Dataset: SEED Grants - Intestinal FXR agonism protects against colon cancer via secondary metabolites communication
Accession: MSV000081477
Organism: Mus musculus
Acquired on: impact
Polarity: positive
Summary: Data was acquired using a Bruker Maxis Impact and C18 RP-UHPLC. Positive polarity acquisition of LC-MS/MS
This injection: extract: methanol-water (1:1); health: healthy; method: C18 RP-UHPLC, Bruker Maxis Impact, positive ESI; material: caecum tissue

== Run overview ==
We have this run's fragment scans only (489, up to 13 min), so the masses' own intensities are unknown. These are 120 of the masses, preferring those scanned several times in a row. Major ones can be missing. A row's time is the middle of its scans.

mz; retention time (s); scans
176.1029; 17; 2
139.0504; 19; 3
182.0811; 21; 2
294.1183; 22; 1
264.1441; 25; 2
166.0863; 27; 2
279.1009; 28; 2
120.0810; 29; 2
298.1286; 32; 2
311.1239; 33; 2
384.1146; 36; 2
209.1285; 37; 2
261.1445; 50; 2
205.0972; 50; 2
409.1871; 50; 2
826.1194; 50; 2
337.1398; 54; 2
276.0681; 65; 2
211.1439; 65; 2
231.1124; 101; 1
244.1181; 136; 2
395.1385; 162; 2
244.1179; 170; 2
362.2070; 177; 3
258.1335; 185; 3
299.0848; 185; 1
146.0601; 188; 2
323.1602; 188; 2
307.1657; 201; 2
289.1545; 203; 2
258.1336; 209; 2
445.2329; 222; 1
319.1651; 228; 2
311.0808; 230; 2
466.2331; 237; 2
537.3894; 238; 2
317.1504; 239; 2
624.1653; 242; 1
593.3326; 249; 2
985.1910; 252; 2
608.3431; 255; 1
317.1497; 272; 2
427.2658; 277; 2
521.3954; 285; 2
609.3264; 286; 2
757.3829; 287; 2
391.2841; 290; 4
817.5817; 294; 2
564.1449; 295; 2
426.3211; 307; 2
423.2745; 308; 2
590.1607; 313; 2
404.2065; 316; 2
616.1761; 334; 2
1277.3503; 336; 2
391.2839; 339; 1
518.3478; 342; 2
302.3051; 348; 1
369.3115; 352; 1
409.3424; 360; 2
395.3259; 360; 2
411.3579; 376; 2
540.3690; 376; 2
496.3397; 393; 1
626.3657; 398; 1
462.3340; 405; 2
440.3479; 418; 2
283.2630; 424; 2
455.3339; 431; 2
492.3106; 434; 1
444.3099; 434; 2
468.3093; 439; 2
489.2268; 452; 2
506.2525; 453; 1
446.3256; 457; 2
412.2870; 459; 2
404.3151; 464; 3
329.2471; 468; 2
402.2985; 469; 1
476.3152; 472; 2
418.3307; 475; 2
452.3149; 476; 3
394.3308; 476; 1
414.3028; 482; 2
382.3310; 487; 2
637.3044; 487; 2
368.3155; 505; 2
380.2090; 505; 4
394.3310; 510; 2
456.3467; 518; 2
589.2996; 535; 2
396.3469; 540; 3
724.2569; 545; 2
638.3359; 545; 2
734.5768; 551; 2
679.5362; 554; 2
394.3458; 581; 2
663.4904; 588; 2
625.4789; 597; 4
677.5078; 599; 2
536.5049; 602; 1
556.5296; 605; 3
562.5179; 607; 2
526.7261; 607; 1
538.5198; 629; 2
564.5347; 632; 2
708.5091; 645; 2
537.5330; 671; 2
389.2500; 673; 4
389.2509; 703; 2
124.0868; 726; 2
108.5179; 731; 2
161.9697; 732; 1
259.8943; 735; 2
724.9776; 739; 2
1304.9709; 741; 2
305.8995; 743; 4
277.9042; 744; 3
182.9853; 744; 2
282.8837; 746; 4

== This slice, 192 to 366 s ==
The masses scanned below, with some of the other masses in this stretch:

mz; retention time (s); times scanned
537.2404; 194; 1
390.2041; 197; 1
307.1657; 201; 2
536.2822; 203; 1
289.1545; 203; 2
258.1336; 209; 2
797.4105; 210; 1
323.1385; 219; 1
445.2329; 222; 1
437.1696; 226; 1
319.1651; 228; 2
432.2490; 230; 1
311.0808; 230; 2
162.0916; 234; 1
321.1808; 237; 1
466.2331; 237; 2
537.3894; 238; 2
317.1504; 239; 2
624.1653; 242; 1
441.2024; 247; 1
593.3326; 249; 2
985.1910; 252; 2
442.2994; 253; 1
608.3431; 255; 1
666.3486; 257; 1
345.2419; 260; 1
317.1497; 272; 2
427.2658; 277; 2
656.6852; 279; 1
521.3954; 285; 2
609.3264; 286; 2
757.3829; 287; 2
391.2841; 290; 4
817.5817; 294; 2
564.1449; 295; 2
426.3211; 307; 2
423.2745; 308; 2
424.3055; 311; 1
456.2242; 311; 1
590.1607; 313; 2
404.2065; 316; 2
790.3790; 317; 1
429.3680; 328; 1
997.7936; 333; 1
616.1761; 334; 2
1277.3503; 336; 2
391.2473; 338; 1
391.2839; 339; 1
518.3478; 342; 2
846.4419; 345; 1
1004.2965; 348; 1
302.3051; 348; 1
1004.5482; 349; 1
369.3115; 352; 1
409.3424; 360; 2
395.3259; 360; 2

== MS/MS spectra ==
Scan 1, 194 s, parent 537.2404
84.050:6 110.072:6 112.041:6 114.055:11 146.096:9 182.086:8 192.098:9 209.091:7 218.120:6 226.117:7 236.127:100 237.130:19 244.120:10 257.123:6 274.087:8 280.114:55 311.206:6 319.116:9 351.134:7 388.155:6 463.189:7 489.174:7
Small ions: 146.096 C10H12N+, 114.055 C5H8NO2+.

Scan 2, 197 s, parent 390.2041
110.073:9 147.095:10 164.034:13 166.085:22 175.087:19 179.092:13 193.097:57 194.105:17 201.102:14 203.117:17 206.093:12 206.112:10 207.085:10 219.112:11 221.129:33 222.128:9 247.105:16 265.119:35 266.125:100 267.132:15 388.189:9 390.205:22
No confident match or formula.

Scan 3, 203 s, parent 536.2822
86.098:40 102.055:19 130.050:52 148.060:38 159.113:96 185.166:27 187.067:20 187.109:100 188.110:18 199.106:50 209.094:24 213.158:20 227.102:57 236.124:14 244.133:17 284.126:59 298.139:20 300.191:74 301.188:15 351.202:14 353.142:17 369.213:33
Small ions: 159.113 C7H15N2O2+, 130.050 C5H8NO3+, 102.055 C4H8NO2+.

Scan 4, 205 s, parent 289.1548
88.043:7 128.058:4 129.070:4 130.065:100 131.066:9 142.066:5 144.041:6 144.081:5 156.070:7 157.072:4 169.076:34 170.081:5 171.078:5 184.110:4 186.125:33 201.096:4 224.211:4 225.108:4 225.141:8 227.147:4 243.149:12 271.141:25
Likely formula C16H20N2O3 ([M+H]+, ion C16H21N2O3+). Class: Carboxylic acids and derivatives.
Fragment ions:
- m/z 130.065 C9H8N+
- m/z 142.066 C10H8N+
- m/z 144.081 C10H10N+
- m/z 169.076 C11H9N2+
- m/z 243.149 C15H19N2O+

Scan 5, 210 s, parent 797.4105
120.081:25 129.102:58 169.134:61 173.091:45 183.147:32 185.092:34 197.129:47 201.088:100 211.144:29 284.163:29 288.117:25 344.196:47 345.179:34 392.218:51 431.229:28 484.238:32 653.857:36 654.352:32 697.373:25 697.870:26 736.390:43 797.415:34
Small ions: 129.102 C6H13N2O+, 120.081 C8H10N+.

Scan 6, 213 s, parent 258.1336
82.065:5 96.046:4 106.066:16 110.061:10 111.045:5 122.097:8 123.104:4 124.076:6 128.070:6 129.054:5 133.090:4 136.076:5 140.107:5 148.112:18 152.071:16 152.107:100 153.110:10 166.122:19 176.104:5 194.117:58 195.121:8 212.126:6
Ion formula C12H20NO5+; adduct and structure open.
Fragment ions:
- m/z 82.065 C5H8N+
- m/z 106.066 C7H8N+
- m/z 110.061 C6H8NO+
- m/z 111.045 C6H7O2+
- m/z 122.097 C8H12N+
- m/z 124.076 C7H10NO+
- m/z 128.070 C6H10NO2+
- m/z 129.054 C6H9O3+
- m/z 136.076 C8H10NO+
- m/z 140.107 C8H14NO+
- m/z 148.112 C10H14N+
- m/z 152.071 C8H10NO2+
- m/z 152.107 C9H14NO+
- m/z 166.122 C10H16NO+
- m/z 194.117 C11H16NO2+

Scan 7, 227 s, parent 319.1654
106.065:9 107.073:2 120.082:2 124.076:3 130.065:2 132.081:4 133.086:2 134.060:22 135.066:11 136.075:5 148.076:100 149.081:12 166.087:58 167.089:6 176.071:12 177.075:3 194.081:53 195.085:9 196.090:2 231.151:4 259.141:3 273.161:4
Likely formula C17H22N2O4 ([M+H]+, ion C17H23N2O4+).
Fragment ions:
- m/z 106.065 C7H8N+
- m/z 132.081 C9H10N+
- m/z 134.060 C8H8NO+
- m/z 136.075 C8H10NO+
- m/z 148.076 C9H10NO+
- m/z 166.087 C9H12NO2+
- m/z 176.071 C10H10NO2+
- m/z 194.081 C10H12NO3+

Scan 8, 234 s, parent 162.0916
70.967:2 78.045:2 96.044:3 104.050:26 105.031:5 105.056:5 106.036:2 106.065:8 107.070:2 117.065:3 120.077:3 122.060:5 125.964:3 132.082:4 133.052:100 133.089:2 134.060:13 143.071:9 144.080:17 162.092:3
Likely formula C10H11NO ([M+H]+, ion C10H12NO+).
Fragment ions:
- m/z 104.050 C7H6N+
- m/z 106.065 C7H8N+
- m/z 122.060 C7H8NO+
- m/z 133.052 C8H7NO+•
- m/z 134.060 C8H8NO+
- m/z 144.080 C10H10N+
- m/z 162.092 C10H12NO+ (precursor)

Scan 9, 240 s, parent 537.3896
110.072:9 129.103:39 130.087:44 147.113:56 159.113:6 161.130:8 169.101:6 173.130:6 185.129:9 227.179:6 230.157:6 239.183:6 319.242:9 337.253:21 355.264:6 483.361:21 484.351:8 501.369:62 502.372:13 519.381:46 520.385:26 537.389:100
Likely formula C30H52N2O6 ([M+H]+, ion C30H53N2O6+).
Fragment ions:
- m/z 129.103 C6H13N2O+
- m/z 130.087 C6H12NO2+
- m/z 147.113 C6H15N2O2+
- m/z 159.113 C7H15N2O2+
- m/z 169.101 C13H13+
- m/z 185.129 C9H17N2O2+
- m/z 227.179 C17H23+
- m/z 484.351 C26H48N2O6+•
- m/z 501.369 C30H49N2O4+
- m/z 519.381 C30H51N2O5+
- m/z 520.385 C30H52N2O5+•
- m/z 537.389 C30H53N2O6+ (precursor)

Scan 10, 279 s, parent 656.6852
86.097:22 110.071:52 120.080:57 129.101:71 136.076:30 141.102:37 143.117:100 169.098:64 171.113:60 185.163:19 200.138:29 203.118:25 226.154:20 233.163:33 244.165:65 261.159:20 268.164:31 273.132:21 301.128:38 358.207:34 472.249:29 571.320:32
Small ions: 141.102 C7H13N2O+, 136.076 C8H10NO+, 120.080 C8H10N+, 110.071 C5H8N3+, 86.097 C5H12N+.

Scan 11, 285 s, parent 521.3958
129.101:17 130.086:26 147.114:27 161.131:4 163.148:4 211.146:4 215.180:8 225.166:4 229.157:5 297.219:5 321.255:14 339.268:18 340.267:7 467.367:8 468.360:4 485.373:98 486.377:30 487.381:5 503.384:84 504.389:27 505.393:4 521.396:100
Lys-DCA, C30H52N2O5, [M+H]+, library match (level 2). SMILES CC(CCC(=O)NC(CCCCN)C(=O)O)C1CCC2C3CCC4CC(O)CCC4(C)C3CC(O)C12C Could also be Lys-CDCA (CC(CCC(=O)NC(CCCCN)C(=O)O)C1CCC2C3C(O)CC4CC(O)CCC4(C)C3CCC12C).
Fragment ions:
- m/z 129.101 C6H13N2O+
- m/z 130.086 C6H12NO2+
- m/z 147.114 C6H15N2O2+
- m/z 215.180 C16H23+
- m/z 485.373 C30H49N2O3+
- m/z 503.384 C30H51N2O4+
- m/z 521.396 C30H53N2O5+ (precursor)

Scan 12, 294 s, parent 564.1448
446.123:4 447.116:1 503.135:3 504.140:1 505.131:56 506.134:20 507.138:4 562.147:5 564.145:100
Formula only (level 4): ion C29H19FN7O5+; adduct uncertain.

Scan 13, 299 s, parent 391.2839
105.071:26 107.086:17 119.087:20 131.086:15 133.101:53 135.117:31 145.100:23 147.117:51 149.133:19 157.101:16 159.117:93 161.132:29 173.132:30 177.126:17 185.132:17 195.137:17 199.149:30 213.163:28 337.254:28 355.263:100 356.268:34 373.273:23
Ion formula C24H39O4+; adduct and structure open.
Fragment ions:
- m/z 105.071 C8H9+
- m/z 107.086 C8H11+
- m/z 131.086 C10H11+
- m/z 133.101 C10H13+
- m/z 135.117 C10H15+
- m/z 145.100 C11H13+
- m/z 147.117 C11H15+
- m/z 149.133 C11H17+
- m/z 157.101 C12H13+
- m/z 159.117 C12H15+
- m/z 161.132 C12H17+
- m/z 173.132 C13H17+
- m/z 185.132 C14H17+
- m/z 195.137 C12H19O2+
- m/z 199.149 C15H19+
- m/z 213.163 C16H21+
- m/z 337.254 C24H33O+
- m/z 355.263 C24H35O2+
- m/z 373.273 C24H37O3+

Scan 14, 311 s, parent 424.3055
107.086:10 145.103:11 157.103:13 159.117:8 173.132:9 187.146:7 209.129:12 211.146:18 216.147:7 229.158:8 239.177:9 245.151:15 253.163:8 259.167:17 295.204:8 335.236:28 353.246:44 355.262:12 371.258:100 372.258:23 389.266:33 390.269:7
Likely formula C24H38O5 ([M+NH4]+, ion C24H42NO5+).
Structure candidates for C24H38O5 [M+NH4]+, most likely first:
- 0.11 3-alpha-7-beta-12-keto, CC(CCC(=O)O)C1CCC2C3C(O)CC4CC(O)CCC4(C)C3CC(=O)C12C
- 0.08 7-Ketodeoxycholic acid, CC(CCC(=O)O)C1CCC2C3C(=O)CC4CC(O)CCC4(C)C3CC(O)C12C
- 0.04 3beta,7alpha,12alpha-Trihydroxychol-5-en-24-oic Acid, CC(CCC(=O)O)C1CCC2C3C(O)C=C4CC(O)CCC4(C)C3CC(O)C12C
- 0.04 3-Dehydrocholic acid, CC(CCC(=O)O)C1CCC2C3C(O)CC4CC(=O)CCC4(C)C3CC(O)C12C
- 0.03 6alpha,7alpha-Dihydroxy-3-oxo-5beta-cholan-24-oic Acid, CC(CCC(=O)O)C1CCC2C3C(O)C(O)C4CC(=O)CCC4(C)C3CCC12C
- 0.70 not listed
Fragment ions:
- m/z 107.086 C8H11+
- m/z 159.117 C12H15+
- m/z 173.132 C13H17+
- m/z 229.158 C16H21O+
- m/z 335.236 C24H31O+
- m/z 353.246 C24H33O2+
- m/z 371.258 C24H35O3+

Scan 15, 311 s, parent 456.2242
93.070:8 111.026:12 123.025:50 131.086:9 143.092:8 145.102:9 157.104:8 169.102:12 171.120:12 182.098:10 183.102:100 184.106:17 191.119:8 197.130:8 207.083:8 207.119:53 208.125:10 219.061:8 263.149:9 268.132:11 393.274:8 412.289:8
Small ions: 145.102 C11H13+, 143.092 C5H11N4O+, 131.086 C10H11+, 93.070 C7H9+.

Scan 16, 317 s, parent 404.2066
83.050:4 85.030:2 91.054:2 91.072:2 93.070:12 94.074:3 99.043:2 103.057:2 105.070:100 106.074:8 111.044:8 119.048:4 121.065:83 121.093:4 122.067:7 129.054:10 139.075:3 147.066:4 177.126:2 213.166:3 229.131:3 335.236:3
Likely formula C22H26O6 ([M+NH4]+, ion C22H30NO6+).
Structure candidates for C22H26O6 [M+NH4]+, most likely first:
- 0.47 Cc1ccc(C2OC3COC(c4ccc(C)cc4)OC3C(C(O)CO)O2)cc1
- 0.09 Cc1ccc(C2OCC(C(O)C(O)C3COC(c4ccc(C)cc4)O3)O2)cc1
- 0.04 Cc1ccccc1C1OC2COC(c3ccccc3C)OC2C(C(O)CO)O1
- 0.03 Cc1ccc(C2OCC(C3OC(c4ccc(C)cc4)OC3C(O)CO)O2)cc1
- 0.37 not listed
Fragment ions:
- m/z 93.070 C7H9+
- m/z 105.070 C8H9+
- m/z 111.044 C6H7O2+
- m/z 121.065 C8H9O+

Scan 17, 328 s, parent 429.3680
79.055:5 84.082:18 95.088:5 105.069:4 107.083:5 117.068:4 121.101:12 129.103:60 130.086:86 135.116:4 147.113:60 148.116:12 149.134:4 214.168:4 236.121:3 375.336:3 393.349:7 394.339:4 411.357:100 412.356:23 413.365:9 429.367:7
Likely formula C24H48N2O4 ([M+H]+, ion C24H49N2O4+).
Structure candidates for C24H48N2O4 [M+H]+, most likely first:
- 0.18 6-amino-2-(12-hydroxyoctadecanoylamino)hexanoic acid, CCCCCCC(O)CCCCCCCCCCC(=O)NC(CCCCN)C(=O)O
- 0.16 CCCCCCCCCCCCCCCC(O)CC(=O)NC(CCCCN)C(=O)O (in silico)
- 0.66 not listed
Fragment ions:
- m/z 79.055 C6H7+
- m/z 105.069 C8H9+
- m/z 121.101 C9H13+
- m/z 129.103 C6H13N2O+
- m/z 130.086 C6H12NO2+
- m/z 135.116 C10H15+
- m/z 147.113 C6H15N2O2+
- m/z 393.349 C24H45N2O2+
- m/z 411.357 C24H47N2O3+
- m/z 429.367 C24H49N2O4+ (precursor)

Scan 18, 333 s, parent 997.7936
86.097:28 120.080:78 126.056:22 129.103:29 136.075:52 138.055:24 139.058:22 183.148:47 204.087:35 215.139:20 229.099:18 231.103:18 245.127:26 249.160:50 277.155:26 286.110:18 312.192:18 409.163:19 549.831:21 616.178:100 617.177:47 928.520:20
Small ions: 129.103 C6H13N2O+, 120.080 C8H10N+, 86.097 C5H12N+.

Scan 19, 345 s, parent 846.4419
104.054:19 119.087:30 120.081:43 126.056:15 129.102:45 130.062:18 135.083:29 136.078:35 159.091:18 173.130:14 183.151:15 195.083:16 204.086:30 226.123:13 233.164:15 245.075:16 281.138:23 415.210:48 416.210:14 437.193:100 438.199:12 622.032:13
Best ion formula, uncertain: C48H64NO12+. This ion alone may not settle the call.

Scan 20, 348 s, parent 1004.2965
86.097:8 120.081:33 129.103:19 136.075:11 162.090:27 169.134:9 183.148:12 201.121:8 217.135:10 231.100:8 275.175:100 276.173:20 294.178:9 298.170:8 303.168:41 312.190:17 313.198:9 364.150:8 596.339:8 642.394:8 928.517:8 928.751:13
Small ions: 169.134 C9H17N2O+, 120.081 C8H10N+, 86.097 C5H12N+.

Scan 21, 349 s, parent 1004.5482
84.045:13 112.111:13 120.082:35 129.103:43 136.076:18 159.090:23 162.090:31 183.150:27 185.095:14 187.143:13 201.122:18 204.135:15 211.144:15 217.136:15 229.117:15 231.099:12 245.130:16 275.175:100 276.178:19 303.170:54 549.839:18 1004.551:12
Small ions: 136.076 C8H10NO+.

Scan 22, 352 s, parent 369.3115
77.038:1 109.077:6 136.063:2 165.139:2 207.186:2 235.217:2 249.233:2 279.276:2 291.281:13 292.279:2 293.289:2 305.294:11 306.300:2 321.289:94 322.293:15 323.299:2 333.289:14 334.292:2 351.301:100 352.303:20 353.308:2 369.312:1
Likely formula C21H40N2O3 ([M+H]+, ion C21H41N2O3+).
Fragment ions:
- m/z 109.077 C6H9N2+
- m/z 291.281 C19H35N2+
- m/z 305.294 C20H37N2+
- m/z 321.289 C20H37N2O+
- m/z 333.289 C21H37N2O+
- m/z 351.301 C21H39N2O2+
- m/z 369.312 C21H41N2O3+ (precursor)

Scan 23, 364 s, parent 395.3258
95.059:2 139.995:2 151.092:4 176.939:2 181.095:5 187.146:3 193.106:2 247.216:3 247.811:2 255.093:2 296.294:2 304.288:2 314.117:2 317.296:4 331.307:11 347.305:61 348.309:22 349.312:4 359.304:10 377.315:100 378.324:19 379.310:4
Likely formula C23H42N2O3 ([M+H]+, ion C23H43N2O3+).
Fragment ions:
- m/z 347.305 C22H39N2O+
- m/z 359.304 C23H39N2O+
- m/z 377.315 C23H41N2O2+
- m/z 378.324 C23H42N2O2+•

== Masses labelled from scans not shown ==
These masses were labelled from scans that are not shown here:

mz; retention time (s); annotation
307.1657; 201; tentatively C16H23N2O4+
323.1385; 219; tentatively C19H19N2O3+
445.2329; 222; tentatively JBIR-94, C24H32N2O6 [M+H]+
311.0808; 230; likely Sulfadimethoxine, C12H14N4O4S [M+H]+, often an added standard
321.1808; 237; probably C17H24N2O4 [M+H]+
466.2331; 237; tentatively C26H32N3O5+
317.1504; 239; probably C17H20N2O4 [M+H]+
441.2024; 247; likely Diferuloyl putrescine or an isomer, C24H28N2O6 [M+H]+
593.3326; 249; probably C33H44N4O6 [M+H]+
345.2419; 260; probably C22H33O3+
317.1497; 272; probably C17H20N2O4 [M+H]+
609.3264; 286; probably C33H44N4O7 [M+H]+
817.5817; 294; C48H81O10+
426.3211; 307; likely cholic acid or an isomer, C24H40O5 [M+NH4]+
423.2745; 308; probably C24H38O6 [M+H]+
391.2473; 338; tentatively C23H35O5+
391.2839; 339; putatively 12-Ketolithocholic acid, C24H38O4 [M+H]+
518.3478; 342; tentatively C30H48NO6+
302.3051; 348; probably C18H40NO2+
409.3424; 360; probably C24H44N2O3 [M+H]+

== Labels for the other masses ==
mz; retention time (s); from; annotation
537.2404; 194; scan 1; no label
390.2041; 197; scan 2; no label
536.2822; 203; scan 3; no label
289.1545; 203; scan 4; probably C16H20N2O3 [M+H]+
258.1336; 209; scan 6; C12H20NO5+
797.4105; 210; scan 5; no label
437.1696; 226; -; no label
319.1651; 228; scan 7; probably C17H22N2O4 [M+H]+
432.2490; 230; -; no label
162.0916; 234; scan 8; probably C10H11NO [M+H]+
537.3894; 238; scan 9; probably C30H52N2O6 [M+H]+
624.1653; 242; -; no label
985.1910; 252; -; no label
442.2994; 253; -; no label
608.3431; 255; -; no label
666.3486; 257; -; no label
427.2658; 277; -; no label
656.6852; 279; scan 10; no label
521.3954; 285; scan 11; putatively Lys-DCA or an isomer, C30H52N2O5 [M+H]+
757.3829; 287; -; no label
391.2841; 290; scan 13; C24H39O4+
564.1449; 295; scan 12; C29H19FN7O5+
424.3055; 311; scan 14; probably C24H38O5 [M+NH4]+
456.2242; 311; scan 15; no label
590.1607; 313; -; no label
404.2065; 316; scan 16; probably C22H26O6 [M+NH4]+
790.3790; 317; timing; probably [2M+NH4]+ of the molecule that gives 404.2065 (C22H26O6)
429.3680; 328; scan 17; probably C24H48N2O4 [M+H]+
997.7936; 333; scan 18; no label
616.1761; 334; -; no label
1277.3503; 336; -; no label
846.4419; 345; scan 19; tentatively C48H64NO12+
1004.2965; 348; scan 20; no label
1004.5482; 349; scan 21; no label
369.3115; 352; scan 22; probably C21H40N2O3 [M+H]+
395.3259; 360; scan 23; probably C23H42N2O3 [M+H]+

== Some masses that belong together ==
- At 316 s, 2 masses probably come from one molecule, C22H26O6: 404.2065 [M+NH4]+ and 790.3790 [2M+NH4]+.